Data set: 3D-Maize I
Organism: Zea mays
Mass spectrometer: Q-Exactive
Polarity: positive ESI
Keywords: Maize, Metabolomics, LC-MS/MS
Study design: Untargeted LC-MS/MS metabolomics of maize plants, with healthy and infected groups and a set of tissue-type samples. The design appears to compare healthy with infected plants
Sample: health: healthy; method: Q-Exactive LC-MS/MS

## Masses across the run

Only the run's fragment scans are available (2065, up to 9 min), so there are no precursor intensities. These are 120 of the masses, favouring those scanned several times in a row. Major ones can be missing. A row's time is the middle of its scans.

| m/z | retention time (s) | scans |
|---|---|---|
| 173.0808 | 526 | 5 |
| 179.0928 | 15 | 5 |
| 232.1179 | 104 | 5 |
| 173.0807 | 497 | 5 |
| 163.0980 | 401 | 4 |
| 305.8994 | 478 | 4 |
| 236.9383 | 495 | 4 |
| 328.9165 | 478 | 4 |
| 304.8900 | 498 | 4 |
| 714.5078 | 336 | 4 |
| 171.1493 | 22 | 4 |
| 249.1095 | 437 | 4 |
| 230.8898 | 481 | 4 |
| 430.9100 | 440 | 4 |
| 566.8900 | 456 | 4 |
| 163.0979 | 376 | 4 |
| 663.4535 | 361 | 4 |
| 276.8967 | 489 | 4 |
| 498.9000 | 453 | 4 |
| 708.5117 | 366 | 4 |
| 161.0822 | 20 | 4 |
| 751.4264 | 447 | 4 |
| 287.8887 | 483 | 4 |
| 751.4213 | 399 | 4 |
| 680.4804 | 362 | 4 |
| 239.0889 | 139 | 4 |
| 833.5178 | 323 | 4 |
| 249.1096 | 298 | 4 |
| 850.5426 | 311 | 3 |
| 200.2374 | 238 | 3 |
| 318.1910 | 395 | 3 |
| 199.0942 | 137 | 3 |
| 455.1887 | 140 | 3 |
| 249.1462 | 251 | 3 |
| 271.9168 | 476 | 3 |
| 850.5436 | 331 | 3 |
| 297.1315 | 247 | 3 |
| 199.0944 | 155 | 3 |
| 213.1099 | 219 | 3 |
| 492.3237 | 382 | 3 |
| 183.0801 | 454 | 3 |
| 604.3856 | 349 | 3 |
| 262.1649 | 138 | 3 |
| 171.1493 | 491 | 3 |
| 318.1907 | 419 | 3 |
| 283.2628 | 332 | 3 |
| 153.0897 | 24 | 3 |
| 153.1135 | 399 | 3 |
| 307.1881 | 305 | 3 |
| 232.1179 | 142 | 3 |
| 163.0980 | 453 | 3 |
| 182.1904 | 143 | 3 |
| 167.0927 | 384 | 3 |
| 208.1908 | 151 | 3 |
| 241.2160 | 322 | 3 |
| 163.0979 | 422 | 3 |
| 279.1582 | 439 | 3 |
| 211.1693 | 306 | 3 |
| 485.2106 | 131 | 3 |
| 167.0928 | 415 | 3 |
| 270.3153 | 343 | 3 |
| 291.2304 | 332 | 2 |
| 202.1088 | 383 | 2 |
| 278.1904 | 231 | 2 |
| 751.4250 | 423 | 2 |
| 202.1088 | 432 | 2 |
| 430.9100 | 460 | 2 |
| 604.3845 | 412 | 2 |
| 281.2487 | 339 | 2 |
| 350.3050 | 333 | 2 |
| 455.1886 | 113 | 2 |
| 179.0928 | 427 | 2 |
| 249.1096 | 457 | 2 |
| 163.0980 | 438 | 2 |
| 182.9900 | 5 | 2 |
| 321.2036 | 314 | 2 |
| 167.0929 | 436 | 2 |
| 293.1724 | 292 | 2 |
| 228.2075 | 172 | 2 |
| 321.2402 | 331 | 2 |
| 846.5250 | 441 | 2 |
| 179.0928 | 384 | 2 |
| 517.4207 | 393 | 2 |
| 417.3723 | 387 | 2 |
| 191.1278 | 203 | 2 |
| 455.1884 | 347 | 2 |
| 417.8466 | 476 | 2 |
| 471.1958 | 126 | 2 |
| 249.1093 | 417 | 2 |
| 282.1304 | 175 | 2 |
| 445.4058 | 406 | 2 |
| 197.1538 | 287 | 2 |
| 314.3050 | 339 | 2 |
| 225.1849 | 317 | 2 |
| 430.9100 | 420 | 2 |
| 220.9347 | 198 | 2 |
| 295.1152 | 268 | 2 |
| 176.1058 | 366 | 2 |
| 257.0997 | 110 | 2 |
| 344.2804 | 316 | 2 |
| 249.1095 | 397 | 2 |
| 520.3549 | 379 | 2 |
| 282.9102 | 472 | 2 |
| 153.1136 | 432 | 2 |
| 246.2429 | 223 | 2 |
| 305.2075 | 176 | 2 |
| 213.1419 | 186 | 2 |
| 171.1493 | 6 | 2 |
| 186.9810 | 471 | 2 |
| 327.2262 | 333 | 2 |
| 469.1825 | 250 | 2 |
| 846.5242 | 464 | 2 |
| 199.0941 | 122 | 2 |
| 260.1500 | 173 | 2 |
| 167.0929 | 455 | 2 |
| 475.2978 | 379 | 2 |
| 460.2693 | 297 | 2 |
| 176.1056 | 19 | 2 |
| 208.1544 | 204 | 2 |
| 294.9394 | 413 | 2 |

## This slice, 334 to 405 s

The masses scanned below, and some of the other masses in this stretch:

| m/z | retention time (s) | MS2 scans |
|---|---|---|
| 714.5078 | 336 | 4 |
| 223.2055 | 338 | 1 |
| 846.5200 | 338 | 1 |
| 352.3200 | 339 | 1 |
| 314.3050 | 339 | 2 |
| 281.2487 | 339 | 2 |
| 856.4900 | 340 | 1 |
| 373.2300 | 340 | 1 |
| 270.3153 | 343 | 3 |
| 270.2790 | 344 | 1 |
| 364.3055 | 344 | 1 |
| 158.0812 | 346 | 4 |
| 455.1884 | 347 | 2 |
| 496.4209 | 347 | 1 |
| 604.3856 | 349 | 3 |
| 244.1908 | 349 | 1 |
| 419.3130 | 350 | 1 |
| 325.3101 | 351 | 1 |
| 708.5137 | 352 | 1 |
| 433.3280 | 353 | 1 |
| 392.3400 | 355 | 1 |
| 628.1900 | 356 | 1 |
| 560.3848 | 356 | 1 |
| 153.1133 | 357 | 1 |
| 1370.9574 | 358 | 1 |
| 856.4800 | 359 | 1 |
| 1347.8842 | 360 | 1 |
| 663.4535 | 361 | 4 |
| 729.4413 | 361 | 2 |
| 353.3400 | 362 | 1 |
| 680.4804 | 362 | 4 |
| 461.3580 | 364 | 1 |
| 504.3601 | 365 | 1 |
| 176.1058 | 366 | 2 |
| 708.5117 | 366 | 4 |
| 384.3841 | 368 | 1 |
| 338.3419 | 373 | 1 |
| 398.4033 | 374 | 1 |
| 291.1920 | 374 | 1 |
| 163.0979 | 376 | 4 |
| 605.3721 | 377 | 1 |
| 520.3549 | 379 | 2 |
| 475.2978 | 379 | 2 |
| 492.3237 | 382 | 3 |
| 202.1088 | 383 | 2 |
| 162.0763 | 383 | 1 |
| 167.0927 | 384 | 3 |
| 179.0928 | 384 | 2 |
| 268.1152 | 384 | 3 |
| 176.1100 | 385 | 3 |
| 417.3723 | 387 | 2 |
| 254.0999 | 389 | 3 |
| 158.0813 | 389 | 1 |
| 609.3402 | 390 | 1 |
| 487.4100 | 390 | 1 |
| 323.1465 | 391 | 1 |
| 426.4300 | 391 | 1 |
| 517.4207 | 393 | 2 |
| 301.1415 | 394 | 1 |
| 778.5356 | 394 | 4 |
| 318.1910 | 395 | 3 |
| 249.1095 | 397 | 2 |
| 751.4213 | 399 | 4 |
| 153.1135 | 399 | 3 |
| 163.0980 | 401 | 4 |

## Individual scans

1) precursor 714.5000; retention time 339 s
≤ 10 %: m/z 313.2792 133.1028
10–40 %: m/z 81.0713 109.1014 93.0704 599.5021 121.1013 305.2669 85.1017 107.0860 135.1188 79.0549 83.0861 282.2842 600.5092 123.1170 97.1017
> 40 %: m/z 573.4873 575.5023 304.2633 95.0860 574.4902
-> Low-mass fragments fit 123.1170 C9H15+, 121.1013 C9H13+, 109.1014 C8H13+, 107.0860 C8H11+, 97.1017 C7H13+, 95.0860 C7H11+, 93.0704 C7H9+, 85.1017 C6H13+, 83.0861 C6H11+, 79.0549 C6H7+.

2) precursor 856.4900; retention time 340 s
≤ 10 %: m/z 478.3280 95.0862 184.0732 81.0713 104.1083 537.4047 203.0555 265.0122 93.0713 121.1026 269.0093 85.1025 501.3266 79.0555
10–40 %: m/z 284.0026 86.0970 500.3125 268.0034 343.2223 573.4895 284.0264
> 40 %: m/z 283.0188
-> Low-mass fragments fit 95.0862 C7H11+, 86.0970 C5H12N+.

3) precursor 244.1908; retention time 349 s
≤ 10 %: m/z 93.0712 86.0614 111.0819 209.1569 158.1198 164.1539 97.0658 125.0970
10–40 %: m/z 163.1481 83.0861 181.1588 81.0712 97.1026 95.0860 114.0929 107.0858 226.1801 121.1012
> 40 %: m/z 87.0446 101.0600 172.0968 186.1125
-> Ion C13H26NO3+, likely [M+H]+ of C13H25NO3; structure open.
Peak assignments:
83.0861: C6H11+
87.0446: C4H7O2+
95.0860: C7H11+
97.0658: C6H9O+
101.0600: C5H9O2+
107.0858: C8H11+
121.1012: C9H13+
125.0970: C8H13O+
163.1481: C12H19+
172.0968: C8H14NO3+ loss of C5H12
181.1588: C12H21O+ loss of CH5NO2
186.1125: C9H16NO3+ loss of C4H10
226.1801: C13H24NO2+ loss of H2O

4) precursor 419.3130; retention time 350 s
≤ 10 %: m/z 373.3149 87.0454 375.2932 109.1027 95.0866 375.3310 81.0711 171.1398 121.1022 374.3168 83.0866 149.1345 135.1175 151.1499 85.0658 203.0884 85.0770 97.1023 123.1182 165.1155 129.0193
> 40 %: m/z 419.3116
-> Low-mass fragments fit 135.1175 C10H15+, 129.0193 C5H5O4+, 121.1022 C9H13+, 97.1023 C7H13+, 95.0866 C7H11+, 85.0770 C4H9N2+, 85.0658 C5H9O+.

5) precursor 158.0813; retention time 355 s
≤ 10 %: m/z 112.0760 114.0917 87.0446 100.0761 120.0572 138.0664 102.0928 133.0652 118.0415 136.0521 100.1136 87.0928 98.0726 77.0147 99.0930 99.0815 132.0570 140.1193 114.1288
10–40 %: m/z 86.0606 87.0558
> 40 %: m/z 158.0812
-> The ion is C7H12NO3+.
Peak assignments:
86.0606: C4H8NO+ loss of C3H4O2
87.0446: C4H7O2+ loss of C3H5NO
100.0761: C5H10NO+ loss of C2H2O2
112.0760: C6H10NO+ loss of CH2O2
114.0917: C6H12NO+ loss of CO2
158.0812: C7H12NO3+ precursor

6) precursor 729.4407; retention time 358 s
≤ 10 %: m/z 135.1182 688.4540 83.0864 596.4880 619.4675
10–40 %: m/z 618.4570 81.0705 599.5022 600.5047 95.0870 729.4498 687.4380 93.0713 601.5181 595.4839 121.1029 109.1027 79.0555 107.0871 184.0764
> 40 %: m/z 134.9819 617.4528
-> Low-mass fragments fit 83.0864 C6H11+, 81.0705 C6H9+.

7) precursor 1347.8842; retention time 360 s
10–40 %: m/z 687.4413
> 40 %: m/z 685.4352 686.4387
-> Tentative composition C84H126NaO8P2+. This ion alone may not settle the call. Much of the strong signal is not assigned to this ion.

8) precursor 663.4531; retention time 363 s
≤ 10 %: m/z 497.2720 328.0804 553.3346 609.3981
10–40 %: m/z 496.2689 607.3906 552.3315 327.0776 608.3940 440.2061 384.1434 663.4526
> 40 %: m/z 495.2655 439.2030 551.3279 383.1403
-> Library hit: Tris(2,4-di-tert-butylphenyl)phosphate; C42H63O4P; [M+H]+; CC(C)(C)c1ccc(OP(=O)(Oc2ccc(C(C)(C)C)cc2C(C)(C)C)Oc2ccc(C(C)(C)C)cc2C(C)(C)C)c(C(C)(C)C)c1. Stereochemistry is not determined. Class: Organic acids and derivatives / Organic phosphoric acids and derivatives.
Peak assignments:
383.1403: C22H24O4P+
439.2030: C26H32O4P+
495.2655: C30H40O4P+
551.3279: C34H48O4P+
607.3906: C38H56O4P+ loss of C4H8
663.4526: C42H64O4P+ precursor

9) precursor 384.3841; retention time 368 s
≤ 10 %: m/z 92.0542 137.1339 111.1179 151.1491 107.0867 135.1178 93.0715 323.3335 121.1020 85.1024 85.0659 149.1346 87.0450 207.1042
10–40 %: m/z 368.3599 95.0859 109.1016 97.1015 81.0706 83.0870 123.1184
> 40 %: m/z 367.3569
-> Tentative composition C24H50NO2+. This ion alone may not settle the call.
Peak assignments:
81.0706: C6H9+
95.0859: C7H11+
97.1015: C7H13+
109.1016: C8H13+
111.1179: C8H15+
137.1339: C10H17+
367.3569: C24H47O2+ loss of NH3

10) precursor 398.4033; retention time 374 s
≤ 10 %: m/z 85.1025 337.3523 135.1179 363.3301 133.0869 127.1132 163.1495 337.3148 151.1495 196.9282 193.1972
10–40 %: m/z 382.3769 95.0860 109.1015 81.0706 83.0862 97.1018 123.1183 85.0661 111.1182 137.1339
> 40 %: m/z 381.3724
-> Low-mass fragments fit 109.1015 C8H13+, 97.1018 C7H13+, 95.0860 C7H11+, 83.0862 C6H11+, 81.0706 C6H9+.

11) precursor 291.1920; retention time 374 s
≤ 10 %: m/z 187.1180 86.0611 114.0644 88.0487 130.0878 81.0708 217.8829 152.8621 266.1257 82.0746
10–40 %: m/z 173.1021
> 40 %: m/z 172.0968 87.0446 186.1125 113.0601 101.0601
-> Low-mass fragments fit 113.0601 C6H9O2+, 101.0601 C5H9O2+, 87.0446 C4H7O2+. Formula candidates: C13H27N2O5+ 0.22.

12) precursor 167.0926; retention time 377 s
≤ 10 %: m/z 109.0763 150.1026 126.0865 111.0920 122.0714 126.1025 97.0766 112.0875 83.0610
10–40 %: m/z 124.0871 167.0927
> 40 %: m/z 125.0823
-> Ion C7H11N4O+, likely [M+H]+ of C7H10N4O; structure open. Class: Organonitrogen compounds.
Possible structures for C7H10N4O [M+H]+ (probability):
CC(=O)Nc1nc(C)nc(C)n1 (in silico) 0.06
CC(=O)Nc1nnc(C)c(C)n1 (in silico) 0.05
N-[6-(methylamino)pyrimidin-4-yl]acetamide, CNc1cc(NC(C)=O)ncn1 0.04
other 0.85
Peak assignments:
109.0763: C6H9N2+ loss of CH2N2O
111.0920: C6H11N2+ loss of CN2O
124.0871: C6H10N3+ loss of HNCO
125.0823: C5H9N4+ loss of C2H2O
167.0927: C7H11N4O+ precursor

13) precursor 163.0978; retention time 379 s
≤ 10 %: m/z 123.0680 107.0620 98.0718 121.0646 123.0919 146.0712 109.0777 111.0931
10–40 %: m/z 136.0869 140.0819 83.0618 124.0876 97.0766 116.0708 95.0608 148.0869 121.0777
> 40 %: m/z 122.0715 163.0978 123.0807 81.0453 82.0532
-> The ion is C8H11N4+.
Peak assignments:
81.0453: C4H5N2+ loss of C4H6N2
95.0608: C5H7N2+ loss of C3H4N2
97.0766: C5H9N2+ loss of C3H2N2
98.0718: C4H8N3+ loss of C4H3N
122.0715: C6H8N3+ loss of C2H3N
123.0919: C7H11N2+ loss of CN2
124.0876: C6H10N3+ loss of C2HN
136.0869: C7H10N3+ loss of HCN
146.0712: C8H8N3+ loss of NH3
163.0978: C8H11N4+ precursor

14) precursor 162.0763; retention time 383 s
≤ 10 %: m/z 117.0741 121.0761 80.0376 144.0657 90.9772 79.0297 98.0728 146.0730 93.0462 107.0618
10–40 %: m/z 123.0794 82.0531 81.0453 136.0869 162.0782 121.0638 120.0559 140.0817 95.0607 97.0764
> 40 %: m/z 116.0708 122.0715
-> Ion C6H12NO4+, likely [M+H]+ of C6H11NO4; structure open. Much of the strong signal is not assigned to this ion.

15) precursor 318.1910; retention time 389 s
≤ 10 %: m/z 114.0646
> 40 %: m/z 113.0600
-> Tentative composition C15H28NO6+.
Peak assignments:
113.0600: C6H9O2+

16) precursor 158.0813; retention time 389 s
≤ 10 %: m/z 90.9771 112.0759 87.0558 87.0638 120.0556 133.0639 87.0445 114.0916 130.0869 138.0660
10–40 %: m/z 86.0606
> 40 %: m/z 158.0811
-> The ion is C7H12NO3+.
Peak assignments:
86.0606: C4H8NO+ loss of C3H4O2
112.0759: C6H10NO+ loss of CH2O2
158.0811: C7H12NO3+ precursor

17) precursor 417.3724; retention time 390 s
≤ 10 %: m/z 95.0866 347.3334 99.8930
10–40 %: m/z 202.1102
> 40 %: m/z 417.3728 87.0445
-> Tentative composition C28H49O2+.
Peak assignments:
87.0445: C4H7O2+
95.0866: C7H11+
347.3334: C24H43O+ loss of C4H6O
417.3728: C28H49O2+ precursor

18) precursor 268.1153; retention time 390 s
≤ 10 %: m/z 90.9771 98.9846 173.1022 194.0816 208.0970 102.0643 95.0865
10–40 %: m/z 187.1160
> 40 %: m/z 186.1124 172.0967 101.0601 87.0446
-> Ion C11H19NNaO5+, likely [M+Na]+ of C11H19NO5; structure open. Class: Carboxylic acids and derivatives. This ion alone may not settle the call.
Peak assignments:
87.0446: C4H7O2+
101.0601: C5H9O2+
172.0967: C8H14NO3+ loss of C3H5NaO2
186.1124: C9H16NO3+ loss of C2H3NaO2
194.0816: C10H12NO3+
208.0970: C11H14NO3+

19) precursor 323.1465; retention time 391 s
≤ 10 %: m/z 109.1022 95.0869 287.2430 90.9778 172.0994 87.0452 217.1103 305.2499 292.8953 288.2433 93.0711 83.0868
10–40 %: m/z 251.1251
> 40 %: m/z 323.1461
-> Ion C15H24NaO6+, likely [M+Na]+ of C15H24O6; structure open.
Possible structures for C15H24O6 [M+Na]+ (probability):
2-[2-(2-prop-2-enoyloxypropoxy)propoxy]propyl prop-2-enoate, C=CC(=O)OCC(C)OCC(C)OCC(C)OC(=O)C=C 0.17
3-[3-(3-prop-2-enoyloxypropoxy)propoxy]propyl prop-2-enoate, C=CC(=O)OCCCOCCCOCCCOC(=O)C=C 0.05
C=CC(=O)OCCOC(=O)CCCCCCCCC(=O)O (in silico) 0.05
8-oxo-8-(4-prop-2-enoyloxybutoxy)octanoic acid, C=CC(=O)OCCCCOC(=O)CCCCCCC(=O)O 0.04
C=CC(=O)OC(C)COCC(C)OCC(C)OC(=O)C=C 0.04
other 0.65
Peak assignments:
87.0452: C4H7O2+
93.0711: C7H9+
109.1022: C8H13+
251.1251: C12H20NaO4+ loss of C3H4O2
323.1461: C15H24NaO6+ precursor

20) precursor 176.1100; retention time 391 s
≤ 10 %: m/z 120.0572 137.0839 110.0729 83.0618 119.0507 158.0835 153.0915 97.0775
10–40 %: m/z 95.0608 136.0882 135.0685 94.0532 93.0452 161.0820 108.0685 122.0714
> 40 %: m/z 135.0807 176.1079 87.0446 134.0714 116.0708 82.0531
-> Tentative composition C11H14NO+.

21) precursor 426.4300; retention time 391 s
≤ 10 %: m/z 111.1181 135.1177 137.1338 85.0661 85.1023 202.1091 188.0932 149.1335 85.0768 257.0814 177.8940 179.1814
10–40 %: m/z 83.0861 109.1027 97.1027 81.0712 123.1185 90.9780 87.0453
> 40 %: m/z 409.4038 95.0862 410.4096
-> Neutral losses: NH3 to 409.4038. Low-mass fragments fit 149.1335 C11H17+, 135.1177 C10H15+, 95.0862 C7H11+, 85.0768 C4H9N2+, 83.0861 C6H11+.

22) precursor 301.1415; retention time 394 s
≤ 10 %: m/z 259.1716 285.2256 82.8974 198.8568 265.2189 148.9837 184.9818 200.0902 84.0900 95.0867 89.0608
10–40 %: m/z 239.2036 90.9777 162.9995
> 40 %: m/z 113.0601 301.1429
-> Tentative composition C16H22NaO4+.
Peak assignments:
95.0867: C7H11+
113.0601: C6H9O2+
301.1429: C16H22NaO4+ precursor

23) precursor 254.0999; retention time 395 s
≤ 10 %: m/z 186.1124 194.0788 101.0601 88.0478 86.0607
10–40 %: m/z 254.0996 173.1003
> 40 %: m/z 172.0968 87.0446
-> Tentatively 2-[acetyl(2-acetyloxyethyl)amino]ethyl acetate, CC(=O)OCCN(CCOC(C)=O)C(C)=O (C10H17NO5, [M+Na]+). Class: Carboxylic acids and derivatives.
Possible structures for C10H17NO5 [M+Na]+ (probability):
2-[acetyl(2-acetyloxyethyl)amino]ethyl acetate, CC(=O)OCCN(CCOC(C)=O)C(C)=O 0.65
other 0.35
Peak assignments:
87.0446: C4H7O2+
101.0601: C5H9O2+
172.0968: C8H14NO3+ loss of C2H3NaO2
186.1124: C9H16NO3+ loss of CHNaO2
194.0788: C8H13NNaO3+ loss of C2H4O2
254.0996: C10H17NNaO5+ precursor

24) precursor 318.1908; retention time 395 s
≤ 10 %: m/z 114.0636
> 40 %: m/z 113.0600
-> Ion C15H28NO6+, likely [M+NH4]+ of C15H24O6; structure open.
Possible structures for C15H24O6 [M+NH4]+ (probability):
2-[2-(2-prop-2-enoyloxypropoxy)propoxy]propyl prop-2-enoate, C=CC(=O)OCC(C)OCC(C)OCC(C)OC(=O)C=C 0.08
C=C(C)C(=O)OCCOCCCOCCOC(=O)C(=C)C 0.04
other 0.88
Peak assignments:
113.0600: C6H9O2+

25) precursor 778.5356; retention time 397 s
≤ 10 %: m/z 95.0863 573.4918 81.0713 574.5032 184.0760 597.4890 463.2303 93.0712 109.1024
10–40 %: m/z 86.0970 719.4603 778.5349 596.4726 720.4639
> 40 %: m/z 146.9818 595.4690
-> Ion C42H78NNaO8P+, likely [M+Na]+ of C42H78NO8P; structure open. Class: Glycerophospholipids. A better scan would help confirm this.
Peak assignments:
86.0970: C5H12N+
95.0863: C7H11+
146.9818: C2H5NaO4P+
184.0760: C12H10NO+
573.4918: C37H65O4+
778.5349: C42H78NNaO8P+ precursor

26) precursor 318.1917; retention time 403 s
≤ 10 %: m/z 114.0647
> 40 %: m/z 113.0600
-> Ion C15H28NO6+, likely [M+NH4]+ of C15H24O6; structure open.
Possible structures for C15H24O6 [M+NH4]+ (probability):
2-[2-(2-prop-2-enoyloxypropoxy)propoxy]propyl prop-2-enoate, C=CC(=O)OCC(C)OCC(C)OCC(C)OC(=O)C=C 0.08
C=C(C)C(=O)OCCOCCCOCCOC(=O)C(=C)C 0.04
other 0.88
Peak assignments:
113.0600: C6H9O2+

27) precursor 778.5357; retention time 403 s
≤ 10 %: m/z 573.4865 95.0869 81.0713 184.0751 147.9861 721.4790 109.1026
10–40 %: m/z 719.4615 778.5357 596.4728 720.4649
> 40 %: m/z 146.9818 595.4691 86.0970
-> Ion C42H78NNaO8P+, likely [M+Na]+ of C42H78NO8P; structure open. Class: Glycerophospholipids. A better scan would help confirm this.
Peak assignments:
86.0970: C5H12N+
146.9818: C2H5NaO4P+
573.4865: C35H66NaO4+
719.4615: C39H69NaO8P+ loss of C3H9N
778.5357: C42H78NNaO8P+ precursor

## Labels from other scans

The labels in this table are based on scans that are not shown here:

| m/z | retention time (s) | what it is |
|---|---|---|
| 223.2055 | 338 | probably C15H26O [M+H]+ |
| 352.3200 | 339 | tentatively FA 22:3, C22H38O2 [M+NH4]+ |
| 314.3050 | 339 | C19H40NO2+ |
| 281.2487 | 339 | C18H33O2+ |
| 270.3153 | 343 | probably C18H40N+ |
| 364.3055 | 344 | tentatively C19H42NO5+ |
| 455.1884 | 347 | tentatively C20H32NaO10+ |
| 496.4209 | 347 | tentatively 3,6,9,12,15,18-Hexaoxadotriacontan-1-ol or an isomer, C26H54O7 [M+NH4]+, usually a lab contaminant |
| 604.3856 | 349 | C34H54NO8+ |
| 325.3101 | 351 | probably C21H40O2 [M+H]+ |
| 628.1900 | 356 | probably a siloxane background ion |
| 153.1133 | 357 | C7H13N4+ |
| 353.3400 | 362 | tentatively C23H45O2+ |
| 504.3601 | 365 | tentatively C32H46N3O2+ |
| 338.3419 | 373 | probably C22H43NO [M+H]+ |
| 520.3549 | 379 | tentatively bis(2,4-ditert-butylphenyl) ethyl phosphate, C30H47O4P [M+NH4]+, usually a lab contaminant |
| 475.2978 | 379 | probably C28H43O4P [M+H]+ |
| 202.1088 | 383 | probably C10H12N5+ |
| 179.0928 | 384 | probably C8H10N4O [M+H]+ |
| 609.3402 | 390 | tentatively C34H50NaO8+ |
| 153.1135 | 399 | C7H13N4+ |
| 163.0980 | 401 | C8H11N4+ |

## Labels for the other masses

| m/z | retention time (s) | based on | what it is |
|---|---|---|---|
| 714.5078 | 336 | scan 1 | not assigned |
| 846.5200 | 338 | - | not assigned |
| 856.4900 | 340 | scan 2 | not assigned |
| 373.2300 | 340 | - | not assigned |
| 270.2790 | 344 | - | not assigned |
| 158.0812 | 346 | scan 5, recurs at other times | C7H12NO3+ (perhaps background, or a peak's tail) |
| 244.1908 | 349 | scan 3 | probably C13H25NO3 [M+H]+ |
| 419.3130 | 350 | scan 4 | not assigned |
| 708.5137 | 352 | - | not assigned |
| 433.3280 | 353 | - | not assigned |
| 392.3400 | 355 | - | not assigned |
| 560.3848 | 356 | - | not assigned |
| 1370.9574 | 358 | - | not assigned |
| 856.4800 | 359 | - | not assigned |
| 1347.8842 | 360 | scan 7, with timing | probably [2M+Na]+ of the molecule that gives 663.4535 (putatively Tris(2,4-di-tert-butylphenyl)phosphate), usually a lab contaminant |
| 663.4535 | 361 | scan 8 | putatively Tris(2,4-di-tert-butylphenyl)phosphate, C42H63O4P [M+H]+, usually a lab contaminant |
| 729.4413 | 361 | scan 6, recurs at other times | not assigned (perhaps background, or a peak's tail) |
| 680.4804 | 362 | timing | probably [M+NH4]+ of the molecule that gives 663.4535 (putatively Tris(2,4-di-tert-butylphenyl)phosphate), usually a lab contaminant |
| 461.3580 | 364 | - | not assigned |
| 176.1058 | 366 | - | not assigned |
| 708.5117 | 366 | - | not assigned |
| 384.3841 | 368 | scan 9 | tentatively C24H50NO2+ |
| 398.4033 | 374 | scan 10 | not assigned |
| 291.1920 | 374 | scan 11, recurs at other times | not assigned (perhaps background, or a peak's tail) |
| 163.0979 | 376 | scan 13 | C8H11N4+ |
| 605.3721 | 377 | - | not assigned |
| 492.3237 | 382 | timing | probably [M+NH4]+ of the molecule that gives 475.2978 (C28H43O4P) |
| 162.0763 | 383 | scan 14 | probably C6H11NO4 [M+H]+ (the spectrum may be mixed) |
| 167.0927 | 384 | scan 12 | probably C7H10N4O [M+H]+ |
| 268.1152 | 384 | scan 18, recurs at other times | probably C11H19NO5 [M+Na]+ (perhaps background, or a peak's tail) |
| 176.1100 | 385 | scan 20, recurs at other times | tentatively C11H14NO+ (perhaps background, or a peak's tail) |
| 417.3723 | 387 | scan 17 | tentatively C28H49O2+ |
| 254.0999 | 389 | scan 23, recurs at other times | tentatively 2-[acetyl(2-acetyloxyethyl)amino]ethyl acetate, C10H17NO5 [M+Na]+, usually a lab contaminant (perhaps background, or a peak's tail) |
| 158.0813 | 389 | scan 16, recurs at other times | C7H12NO3+ (perhaps background, or a peak's tail) |
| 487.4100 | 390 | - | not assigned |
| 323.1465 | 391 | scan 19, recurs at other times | probably C15H24O6 [M+Na]+ (perhaps background, or a peak's tail) |
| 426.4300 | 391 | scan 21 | not assigned |
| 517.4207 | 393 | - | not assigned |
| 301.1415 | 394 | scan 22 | tentatively C16H22NaO4+ |
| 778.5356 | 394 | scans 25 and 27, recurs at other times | probably C42H78NO8P [M+Na]+ (perhaps background, or a peak's tail) |
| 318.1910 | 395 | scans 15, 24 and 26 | probably C15H24O6 [M+NH4]+ |
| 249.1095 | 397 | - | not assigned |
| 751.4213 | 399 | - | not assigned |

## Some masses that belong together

- At 361 s, 3 masses probably come from one molecule, putatively Tris(2,4-di-tert-butylphenyl)phosphate (C42H63O4P), usually a lab contaminant: 663.4535 [M+H]+, 680.4804 [M+NH4]+ and 1347.8842 [2M+Na]+.
- At 379 s, 2 masses probably come from one molecule, C28H43O4P: 475.2978 [M+H]+ and 492.3237 [M+NH4]+.